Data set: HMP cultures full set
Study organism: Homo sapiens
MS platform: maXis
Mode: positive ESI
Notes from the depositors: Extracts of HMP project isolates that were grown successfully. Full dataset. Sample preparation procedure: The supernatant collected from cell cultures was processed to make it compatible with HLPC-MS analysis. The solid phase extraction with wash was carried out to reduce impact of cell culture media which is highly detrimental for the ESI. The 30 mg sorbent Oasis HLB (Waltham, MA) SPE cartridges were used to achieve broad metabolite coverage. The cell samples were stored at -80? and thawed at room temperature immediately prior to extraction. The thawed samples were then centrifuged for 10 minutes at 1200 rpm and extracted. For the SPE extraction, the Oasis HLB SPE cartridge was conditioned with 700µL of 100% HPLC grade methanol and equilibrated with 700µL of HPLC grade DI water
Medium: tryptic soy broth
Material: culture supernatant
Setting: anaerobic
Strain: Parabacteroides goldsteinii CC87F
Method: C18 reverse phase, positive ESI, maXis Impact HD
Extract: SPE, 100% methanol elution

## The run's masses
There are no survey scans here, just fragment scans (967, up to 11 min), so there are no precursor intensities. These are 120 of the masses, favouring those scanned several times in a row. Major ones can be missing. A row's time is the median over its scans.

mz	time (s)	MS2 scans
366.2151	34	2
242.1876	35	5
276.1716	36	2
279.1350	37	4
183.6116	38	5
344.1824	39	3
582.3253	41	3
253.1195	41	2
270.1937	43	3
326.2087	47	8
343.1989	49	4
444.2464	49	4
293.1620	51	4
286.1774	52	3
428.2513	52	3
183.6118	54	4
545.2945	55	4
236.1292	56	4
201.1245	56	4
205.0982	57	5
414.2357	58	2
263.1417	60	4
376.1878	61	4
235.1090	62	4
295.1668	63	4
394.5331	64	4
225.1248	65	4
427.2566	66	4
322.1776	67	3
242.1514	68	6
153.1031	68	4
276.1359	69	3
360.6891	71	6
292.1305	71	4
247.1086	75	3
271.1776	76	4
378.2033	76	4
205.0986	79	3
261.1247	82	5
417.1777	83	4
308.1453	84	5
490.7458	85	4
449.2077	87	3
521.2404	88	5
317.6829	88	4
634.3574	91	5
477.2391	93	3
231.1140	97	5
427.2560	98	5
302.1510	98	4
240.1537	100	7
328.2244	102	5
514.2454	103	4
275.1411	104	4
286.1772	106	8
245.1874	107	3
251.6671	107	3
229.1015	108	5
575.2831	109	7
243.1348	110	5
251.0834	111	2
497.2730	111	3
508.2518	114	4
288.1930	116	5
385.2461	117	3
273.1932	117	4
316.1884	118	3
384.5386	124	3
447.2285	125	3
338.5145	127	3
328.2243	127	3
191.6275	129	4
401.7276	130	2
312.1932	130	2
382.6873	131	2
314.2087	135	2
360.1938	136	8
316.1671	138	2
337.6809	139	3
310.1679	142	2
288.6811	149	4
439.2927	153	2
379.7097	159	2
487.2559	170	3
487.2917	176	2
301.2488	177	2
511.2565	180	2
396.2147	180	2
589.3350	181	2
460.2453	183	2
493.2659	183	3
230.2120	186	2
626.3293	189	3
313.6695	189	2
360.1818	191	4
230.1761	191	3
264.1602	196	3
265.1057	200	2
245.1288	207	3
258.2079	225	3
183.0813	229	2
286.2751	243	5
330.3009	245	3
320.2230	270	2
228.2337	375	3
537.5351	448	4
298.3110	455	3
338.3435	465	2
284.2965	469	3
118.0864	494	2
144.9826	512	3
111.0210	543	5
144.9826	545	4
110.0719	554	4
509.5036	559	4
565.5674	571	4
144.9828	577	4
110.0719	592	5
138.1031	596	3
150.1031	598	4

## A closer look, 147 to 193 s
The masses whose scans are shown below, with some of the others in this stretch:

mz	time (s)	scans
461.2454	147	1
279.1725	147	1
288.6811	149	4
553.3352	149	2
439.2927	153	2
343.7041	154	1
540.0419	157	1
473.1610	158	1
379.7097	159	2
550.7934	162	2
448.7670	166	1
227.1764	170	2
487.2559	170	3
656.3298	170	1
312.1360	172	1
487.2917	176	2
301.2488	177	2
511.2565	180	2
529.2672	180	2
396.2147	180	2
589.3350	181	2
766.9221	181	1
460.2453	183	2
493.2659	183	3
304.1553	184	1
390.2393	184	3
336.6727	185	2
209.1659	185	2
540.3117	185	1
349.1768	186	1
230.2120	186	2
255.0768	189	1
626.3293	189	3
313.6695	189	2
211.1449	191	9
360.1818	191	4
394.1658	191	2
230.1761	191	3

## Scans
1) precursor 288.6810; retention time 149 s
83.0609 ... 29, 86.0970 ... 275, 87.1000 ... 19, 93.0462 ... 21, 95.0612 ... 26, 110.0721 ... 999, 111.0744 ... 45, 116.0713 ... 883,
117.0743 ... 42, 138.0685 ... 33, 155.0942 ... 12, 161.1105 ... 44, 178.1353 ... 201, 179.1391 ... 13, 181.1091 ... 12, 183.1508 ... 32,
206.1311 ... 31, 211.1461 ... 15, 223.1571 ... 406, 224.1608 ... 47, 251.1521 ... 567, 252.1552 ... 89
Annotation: Fragments with one fitting formula: 86.0970 C5H12N+.

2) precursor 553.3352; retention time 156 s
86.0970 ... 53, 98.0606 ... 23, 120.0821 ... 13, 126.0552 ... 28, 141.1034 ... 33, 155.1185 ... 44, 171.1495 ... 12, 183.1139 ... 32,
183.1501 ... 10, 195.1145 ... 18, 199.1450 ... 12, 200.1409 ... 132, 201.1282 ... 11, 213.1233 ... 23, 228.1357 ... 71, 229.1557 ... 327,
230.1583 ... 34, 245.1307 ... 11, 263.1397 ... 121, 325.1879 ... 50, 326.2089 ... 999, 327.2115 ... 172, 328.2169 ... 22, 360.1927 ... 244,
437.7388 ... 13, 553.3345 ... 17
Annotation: Fragment formulas: 360.1927 C19H26N3O4+, 326.2089 C16H28N3O4+, 229.1557 C11H21N2O3+. [M+H]+ of C26H44N6O7; a weak lead is CCC(C)C(NC(=O)C(N)CC(N)=O)C(=O)N1CCCC1C(=O)N1CCCC1C(=O)NC(CC(C)C)C(=O)O or something close to it. Likely class: Polypeptides.

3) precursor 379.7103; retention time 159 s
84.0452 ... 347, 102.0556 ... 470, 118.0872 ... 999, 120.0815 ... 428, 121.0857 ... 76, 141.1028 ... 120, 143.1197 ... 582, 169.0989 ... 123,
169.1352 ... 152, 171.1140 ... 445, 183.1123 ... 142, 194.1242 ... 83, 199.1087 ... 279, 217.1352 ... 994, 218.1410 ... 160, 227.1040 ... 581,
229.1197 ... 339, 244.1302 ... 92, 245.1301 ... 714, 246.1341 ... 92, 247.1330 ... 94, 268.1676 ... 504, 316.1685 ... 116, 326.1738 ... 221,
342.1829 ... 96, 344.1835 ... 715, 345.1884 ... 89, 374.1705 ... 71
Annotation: Fragments with one fitting formula: 141.1028 C7H13N2O+, 120.0815 C8H10N+, 118.0872 C5H12NO2+, 102.0556 C4H8NO2+, 84.0452 C4H6NO+.

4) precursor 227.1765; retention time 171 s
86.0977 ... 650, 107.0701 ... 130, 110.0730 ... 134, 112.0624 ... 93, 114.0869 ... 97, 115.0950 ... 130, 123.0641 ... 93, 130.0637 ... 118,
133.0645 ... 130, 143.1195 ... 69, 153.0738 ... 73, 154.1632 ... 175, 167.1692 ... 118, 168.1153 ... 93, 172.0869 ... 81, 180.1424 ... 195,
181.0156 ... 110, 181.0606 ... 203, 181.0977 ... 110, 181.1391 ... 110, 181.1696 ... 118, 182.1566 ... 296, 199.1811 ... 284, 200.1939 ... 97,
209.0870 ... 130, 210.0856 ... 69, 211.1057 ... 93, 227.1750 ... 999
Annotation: Assigned ions: 199.1811 C11H23N2O+, 181.1696 C11H21N2+. The ion is C12H23N2O2+.

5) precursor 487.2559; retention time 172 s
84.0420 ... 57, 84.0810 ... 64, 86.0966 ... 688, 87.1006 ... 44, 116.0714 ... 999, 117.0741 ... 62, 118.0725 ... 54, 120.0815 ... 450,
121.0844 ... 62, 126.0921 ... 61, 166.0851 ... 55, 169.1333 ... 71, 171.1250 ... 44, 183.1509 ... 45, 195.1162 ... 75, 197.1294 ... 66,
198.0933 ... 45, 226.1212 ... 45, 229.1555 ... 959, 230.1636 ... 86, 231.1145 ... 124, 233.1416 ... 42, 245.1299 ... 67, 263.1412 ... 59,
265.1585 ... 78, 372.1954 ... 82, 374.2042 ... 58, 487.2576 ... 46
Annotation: Ion C25H35N4O6+, likely [M+H]+ of C25H34N4O6; structure open. Likely class: Polypeptides.
Structure candidates for C25H34N4O6 [M+H]+, most likely first:
CC(C)CC(NC(=O)C(Cc1ccccc1)NC(=O)C1CCC(=O)N1)C(=O)N1CCCC1C(=O)O (in silico), p=9%
CCC(C)C(NC(=O)C(Cc1ccccc1)NC(=O)C1CCC(=O)N1)C(=O)N1CCCC1C(=O)O (in silico), p=5%
none of these, p=86%

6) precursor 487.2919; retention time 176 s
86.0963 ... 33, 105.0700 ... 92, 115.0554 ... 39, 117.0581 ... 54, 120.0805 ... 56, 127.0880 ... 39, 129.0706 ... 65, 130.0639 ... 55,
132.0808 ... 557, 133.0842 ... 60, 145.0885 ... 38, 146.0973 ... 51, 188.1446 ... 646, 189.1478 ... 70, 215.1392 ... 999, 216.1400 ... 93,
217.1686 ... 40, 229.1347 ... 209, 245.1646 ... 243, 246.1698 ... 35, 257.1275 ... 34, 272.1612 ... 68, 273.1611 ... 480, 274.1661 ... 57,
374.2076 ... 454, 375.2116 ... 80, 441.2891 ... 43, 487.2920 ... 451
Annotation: Peaks explained: 374.2076 C20H28N3O4+, 273.1611 C16H21N2O2+, 245.1646 C15H21N2O+, 215.1392 C10H19N2O3+, 188.1446 C13H18N+, 132.0808 C9H10N+. Ion C26H39N4O5+, likely [M+H]+ of C26H38N4O5; structure open.

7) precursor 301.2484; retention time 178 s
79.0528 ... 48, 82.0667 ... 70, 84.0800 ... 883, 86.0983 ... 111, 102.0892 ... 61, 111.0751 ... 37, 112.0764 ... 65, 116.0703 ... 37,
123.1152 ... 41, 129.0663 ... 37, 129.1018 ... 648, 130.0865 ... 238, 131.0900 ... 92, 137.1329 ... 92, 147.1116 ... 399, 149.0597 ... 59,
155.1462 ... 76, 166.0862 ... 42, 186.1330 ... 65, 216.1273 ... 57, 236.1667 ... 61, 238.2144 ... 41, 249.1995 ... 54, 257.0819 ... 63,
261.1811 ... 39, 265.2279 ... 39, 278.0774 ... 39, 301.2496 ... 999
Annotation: The ion is C16H33N2O3+. This scan alone may not settle the call.

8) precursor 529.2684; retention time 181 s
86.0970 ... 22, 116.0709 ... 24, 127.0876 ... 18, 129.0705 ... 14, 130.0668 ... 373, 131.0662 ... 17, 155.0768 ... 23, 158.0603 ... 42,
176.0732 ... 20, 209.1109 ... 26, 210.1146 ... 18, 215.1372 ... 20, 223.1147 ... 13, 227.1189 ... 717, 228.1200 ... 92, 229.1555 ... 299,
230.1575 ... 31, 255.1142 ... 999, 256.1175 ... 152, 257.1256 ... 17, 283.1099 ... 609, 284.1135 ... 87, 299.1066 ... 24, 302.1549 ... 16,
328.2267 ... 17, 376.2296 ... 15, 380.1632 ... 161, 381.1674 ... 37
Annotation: Tentative composition C27H37N4O7+. This ion alone may not settle the call.

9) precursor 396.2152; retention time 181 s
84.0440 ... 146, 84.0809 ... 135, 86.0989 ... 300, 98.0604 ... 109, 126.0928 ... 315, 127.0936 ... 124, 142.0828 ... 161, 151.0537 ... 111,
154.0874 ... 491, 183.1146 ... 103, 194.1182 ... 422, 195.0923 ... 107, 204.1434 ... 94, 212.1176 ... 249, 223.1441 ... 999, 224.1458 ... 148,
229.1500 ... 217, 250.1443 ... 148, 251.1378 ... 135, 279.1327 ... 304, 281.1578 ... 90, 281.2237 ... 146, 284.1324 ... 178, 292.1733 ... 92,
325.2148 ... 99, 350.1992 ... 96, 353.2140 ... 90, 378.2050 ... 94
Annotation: Ion C19H30N3O6+, likely [M+H]+ of C19H29N3O6; structure open. This scan alone may not settle the call.

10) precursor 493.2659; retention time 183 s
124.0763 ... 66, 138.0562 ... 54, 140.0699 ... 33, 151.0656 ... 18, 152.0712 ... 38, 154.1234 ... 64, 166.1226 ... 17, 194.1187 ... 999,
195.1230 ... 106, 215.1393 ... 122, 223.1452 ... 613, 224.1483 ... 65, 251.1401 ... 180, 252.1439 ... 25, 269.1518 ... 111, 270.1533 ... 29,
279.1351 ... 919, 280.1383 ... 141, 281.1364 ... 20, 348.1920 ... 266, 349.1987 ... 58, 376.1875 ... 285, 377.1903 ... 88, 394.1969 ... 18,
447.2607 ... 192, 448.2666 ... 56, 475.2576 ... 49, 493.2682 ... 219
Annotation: Assigned product ions: 447.2607 C23H35N4O5+, 376.1875 C19H26N3O5+, 348.1920 C18H26N3O4+, 279.1351 C14H19N2O4+, 223.1452 C12H19N2O2+, 194.1187 C11H16NO2+. Ion C24H37N4O7+, likely [M+H]+ of C24H36N4O7; structure open.

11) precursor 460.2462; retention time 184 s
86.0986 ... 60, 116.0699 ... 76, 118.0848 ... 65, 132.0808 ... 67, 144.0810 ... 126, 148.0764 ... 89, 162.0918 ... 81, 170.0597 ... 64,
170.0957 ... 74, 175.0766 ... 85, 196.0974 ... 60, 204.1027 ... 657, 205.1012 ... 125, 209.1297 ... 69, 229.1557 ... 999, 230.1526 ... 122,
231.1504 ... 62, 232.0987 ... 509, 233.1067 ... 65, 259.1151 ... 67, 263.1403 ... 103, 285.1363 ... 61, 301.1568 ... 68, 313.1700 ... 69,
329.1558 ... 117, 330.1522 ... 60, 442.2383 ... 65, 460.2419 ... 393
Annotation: Assigned product ions: 329.1558 C23H21O2+, 263.1403 C14H19N2O3+, 229.1557 C11H21N2O3+, 205.1012 C16H13+, 204.1027 C12H14NO2+, 144.0810 C10H10N+. Tentative composition C24H34N3O6+.

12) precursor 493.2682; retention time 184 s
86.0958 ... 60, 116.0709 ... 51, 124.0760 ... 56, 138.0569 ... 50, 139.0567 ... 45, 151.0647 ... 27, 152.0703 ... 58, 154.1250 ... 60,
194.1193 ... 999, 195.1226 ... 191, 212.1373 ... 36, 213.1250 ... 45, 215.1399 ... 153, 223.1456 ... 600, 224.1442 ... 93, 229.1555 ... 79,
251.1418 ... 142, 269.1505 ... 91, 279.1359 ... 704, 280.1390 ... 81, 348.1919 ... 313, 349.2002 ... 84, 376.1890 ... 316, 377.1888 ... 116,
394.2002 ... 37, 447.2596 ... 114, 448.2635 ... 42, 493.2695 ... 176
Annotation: Fragments: 447.2596 C23H35N4O5+, 377.1888 C23H25N2O3+, 348.1919 C18H26N3O4+, 279.1359 C14H19N2O4+, 223.1456 C12H19N2O2+, 215.1399 C10H19N2O3+. Ion C24H37N4O7+, likely [M+H]+ of C24H36N4O7; structure open.

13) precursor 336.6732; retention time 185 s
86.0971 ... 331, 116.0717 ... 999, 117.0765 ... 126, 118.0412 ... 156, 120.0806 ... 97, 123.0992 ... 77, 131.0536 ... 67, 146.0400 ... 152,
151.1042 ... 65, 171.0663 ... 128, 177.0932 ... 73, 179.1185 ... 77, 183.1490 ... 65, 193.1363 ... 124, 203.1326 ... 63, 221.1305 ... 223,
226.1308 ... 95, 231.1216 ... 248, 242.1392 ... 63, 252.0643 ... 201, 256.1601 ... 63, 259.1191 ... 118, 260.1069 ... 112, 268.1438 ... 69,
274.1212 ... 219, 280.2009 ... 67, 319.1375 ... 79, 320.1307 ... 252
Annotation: Fragments with one fitting formula: 120.0806 C8H10N+, 116.0717 C5H10NO2+, 86.0971 C5H12N+.

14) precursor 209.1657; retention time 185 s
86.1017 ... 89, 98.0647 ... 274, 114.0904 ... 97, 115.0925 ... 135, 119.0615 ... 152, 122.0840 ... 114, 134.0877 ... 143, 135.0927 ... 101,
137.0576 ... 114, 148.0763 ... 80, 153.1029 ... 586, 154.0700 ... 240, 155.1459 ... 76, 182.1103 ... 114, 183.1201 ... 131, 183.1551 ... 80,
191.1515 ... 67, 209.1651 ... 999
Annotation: Fragment formulas: 153.1029 C8H13N2O+, 135.0927 C8H11N2+. Ion C12H21N2O+, likely [M+H]+ of C12H20N2O; structure open.

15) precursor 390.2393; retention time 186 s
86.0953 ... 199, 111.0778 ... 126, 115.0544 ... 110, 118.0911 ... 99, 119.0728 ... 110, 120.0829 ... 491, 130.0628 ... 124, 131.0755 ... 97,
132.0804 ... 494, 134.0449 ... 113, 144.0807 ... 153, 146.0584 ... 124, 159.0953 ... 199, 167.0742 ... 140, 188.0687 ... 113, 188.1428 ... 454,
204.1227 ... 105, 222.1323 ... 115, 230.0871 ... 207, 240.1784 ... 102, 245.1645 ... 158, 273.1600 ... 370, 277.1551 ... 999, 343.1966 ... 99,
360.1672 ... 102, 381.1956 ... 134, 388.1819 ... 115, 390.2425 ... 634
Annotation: Fragments with one fitting formula: 144.0807 C10H10N+, 132.0804 C9H10N+, 115.0544 C9H7+.

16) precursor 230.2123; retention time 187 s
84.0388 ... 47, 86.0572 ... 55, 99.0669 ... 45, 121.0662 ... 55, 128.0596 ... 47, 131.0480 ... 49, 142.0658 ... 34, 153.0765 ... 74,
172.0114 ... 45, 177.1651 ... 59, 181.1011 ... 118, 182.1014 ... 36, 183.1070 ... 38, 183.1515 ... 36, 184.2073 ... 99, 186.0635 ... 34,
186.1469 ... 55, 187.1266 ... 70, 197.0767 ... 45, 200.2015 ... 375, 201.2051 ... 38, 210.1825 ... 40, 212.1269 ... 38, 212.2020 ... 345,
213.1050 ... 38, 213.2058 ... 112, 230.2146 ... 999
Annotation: Losses from the precursor: H2O to 212.2020, CH2O to 200.2015, CH2O2 to 184.2073.

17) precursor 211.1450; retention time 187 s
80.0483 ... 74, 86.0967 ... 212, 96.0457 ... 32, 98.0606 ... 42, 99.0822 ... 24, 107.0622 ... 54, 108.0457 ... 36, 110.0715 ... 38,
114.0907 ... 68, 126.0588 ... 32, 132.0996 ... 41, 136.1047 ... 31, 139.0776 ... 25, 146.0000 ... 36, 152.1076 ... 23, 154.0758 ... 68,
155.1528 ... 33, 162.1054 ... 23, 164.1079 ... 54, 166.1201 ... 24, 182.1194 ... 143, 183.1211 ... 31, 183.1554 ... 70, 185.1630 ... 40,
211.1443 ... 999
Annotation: Peaks explained: 114.0907 C6H12NO+, 86.0967 C5H12N+. Ion C11H19N2O2+, likely [M+H]+ of C11H18N2O2; structure open.

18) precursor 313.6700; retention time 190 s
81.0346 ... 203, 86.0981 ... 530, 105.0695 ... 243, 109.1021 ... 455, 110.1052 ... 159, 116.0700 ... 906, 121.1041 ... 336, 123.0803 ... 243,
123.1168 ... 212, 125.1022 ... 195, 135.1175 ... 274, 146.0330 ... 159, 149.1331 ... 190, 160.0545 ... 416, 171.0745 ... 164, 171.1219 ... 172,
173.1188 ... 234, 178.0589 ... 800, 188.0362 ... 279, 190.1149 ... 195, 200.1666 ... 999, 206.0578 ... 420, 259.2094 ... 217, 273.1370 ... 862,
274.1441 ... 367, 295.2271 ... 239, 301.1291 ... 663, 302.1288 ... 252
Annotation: Fragments with one fitting formula: 109.1021 C8H13+, 105.0695 C8H9+.

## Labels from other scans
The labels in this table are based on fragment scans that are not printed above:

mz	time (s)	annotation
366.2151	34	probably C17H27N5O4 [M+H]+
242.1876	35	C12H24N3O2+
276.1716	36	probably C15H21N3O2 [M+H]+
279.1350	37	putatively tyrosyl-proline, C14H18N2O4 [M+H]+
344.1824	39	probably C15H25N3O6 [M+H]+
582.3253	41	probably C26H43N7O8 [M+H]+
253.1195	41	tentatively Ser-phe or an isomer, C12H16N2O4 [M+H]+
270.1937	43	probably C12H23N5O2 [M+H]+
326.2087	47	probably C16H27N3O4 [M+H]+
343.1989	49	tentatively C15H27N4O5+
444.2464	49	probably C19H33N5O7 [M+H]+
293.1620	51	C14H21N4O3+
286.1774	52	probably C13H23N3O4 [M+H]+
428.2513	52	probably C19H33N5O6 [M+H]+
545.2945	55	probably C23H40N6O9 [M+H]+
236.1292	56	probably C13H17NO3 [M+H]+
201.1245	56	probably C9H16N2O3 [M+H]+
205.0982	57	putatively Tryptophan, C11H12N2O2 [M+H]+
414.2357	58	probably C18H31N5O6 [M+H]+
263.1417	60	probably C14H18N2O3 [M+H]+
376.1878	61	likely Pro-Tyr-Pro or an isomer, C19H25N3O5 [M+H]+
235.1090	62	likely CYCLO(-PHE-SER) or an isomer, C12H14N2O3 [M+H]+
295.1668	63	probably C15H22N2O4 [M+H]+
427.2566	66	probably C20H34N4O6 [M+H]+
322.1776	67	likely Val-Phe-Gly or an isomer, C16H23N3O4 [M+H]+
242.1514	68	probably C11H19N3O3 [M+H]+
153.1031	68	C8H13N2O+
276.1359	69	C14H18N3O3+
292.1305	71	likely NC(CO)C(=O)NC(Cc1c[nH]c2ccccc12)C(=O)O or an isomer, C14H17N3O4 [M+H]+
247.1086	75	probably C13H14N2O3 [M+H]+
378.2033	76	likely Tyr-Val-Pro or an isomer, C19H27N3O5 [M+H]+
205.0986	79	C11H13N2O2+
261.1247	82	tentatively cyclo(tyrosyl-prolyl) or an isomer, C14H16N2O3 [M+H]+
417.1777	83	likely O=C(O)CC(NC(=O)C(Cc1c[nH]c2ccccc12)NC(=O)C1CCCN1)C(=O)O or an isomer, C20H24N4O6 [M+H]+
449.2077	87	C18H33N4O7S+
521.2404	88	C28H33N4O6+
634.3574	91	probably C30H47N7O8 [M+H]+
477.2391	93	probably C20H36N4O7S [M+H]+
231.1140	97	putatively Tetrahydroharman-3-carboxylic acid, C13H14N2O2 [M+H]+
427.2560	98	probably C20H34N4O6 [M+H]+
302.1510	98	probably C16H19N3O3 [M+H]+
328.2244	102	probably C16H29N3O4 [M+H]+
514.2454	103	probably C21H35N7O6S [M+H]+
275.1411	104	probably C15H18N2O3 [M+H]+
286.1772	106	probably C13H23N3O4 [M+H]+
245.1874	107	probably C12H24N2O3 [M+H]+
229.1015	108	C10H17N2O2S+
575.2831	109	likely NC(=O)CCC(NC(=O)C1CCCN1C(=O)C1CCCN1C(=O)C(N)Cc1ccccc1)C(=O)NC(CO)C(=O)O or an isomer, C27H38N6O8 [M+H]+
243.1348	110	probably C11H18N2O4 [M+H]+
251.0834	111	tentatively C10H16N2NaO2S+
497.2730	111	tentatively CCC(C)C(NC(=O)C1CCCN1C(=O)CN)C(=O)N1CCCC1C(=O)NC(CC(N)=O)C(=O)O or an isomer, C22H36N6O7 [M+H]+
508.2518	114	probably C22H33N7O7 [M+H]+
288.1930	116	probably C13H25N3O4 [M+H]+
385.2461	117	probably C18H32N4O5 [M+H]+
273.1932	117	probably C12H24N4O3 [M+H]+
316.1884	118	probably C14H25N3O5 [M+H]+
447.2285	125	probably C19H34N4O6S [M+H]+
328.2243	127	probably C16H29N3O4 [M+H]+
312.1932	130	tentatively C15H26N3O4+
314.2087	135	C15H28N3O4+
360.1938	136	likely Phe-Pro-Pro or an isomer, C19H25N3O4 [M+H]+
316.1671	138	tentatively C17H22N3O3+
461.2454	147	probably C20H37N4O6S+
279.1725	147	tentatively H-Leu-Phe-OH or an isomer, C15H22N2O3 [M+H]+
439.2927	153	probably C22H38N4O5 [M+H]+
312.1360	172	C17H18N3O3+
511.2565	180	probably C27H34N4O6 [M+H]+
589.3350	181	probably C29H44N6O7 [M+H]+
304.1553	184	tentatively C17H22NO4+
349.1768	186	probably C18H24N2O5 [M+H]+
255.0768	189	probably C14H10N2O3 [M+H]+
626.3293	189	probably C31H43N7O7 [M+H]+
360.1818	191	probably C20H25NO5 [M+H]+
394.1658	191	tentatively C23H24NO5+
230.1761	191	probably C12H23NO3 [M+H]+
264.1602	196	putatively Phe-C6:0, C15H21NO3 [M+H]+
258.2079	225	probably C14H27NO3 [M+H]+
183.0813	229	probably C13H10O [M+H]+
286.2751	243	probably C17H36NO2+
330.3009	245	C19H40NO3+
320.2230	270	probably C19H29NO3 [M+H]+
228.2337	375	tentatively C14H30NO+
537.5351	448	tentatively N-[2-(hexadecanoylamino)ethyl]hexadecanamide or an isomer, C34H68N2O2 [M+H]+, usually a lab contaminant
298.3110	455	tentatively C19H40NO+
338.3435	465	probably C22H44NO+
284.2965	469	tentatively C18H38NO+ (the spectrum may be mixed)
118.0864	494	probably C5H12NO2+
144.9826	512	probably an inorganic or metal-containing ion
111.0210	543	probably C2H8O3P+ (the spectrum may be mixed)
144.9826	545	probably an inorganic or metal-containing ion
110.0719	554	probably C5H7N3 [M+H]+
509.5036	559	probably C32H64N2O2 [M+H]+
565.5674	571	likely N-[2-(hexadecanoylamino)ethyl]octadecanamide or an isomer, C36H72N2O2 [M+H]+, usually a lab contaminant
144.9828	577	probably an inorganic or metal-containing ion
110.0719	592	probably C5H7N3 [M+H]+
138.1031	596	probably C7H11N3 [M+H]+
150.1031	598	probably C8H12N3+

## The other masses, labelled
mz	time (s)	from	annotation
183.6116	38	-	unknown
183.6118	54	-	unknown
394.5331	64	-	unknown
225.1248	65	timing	probably [M+H-NH3]+ of the molecule that gives 242.1514 (C11H19N3O3)
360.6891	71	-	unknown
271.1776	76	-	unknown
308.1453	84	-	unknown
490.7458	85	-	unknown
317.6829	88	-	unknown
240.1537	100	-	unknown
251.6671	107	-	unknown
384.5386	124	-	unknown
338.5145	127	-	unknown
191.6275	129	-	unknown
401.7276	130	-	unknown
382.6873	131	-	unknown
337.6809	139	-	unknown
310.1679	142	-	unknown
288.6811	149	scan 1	unknown
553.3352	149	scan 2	tentatively CCC(C)C(NC(=O)C(N)CC(N)=O)C(=O)N1CCCC1C(=O)N1CCCC1C(=O)NC(CC(C)C)C(=O)O or an isomer, C26H44N6O7 [M+H]+
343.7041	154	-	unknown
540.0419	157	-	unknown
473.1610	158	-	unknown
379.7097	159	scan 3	unknown
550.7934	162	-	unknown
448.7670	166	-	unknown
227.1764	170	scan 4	probably C12H23N2O2+
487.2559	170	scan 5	probably C25H34N4O6 [M+H]+
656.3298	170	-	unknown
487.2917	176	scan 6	probably C26H38N4O5 [M+H]+
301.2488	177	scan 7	probably C16H33N2O3+
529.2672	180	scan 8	tentatively C27H37N4O7+
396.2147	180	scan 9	probably C19H29N3O6 [M+H]+
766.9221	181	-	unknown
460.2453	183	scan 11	tentatively C24H34N3O6+
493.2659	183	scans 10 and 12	probably C24H36N4O7 [M+H]+
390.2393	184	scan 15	unknown
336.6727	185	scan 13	unknown
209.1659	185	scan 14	probably C12H20N2O [M+H]+
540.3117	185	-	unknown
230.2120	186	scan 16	unknown
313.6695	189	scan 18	unknown
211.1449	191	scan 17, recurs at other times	probably C11H18N2O2 [M+H]+ (perhaps background, or a peak's tail)
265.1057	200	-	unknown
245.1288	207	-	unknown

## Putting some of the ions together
- At 68 s, 2 masses probably come from one molecule, C11H19N3O3: 242.1514 [M+H]+ and 225.1248 [M+H-NH3]+.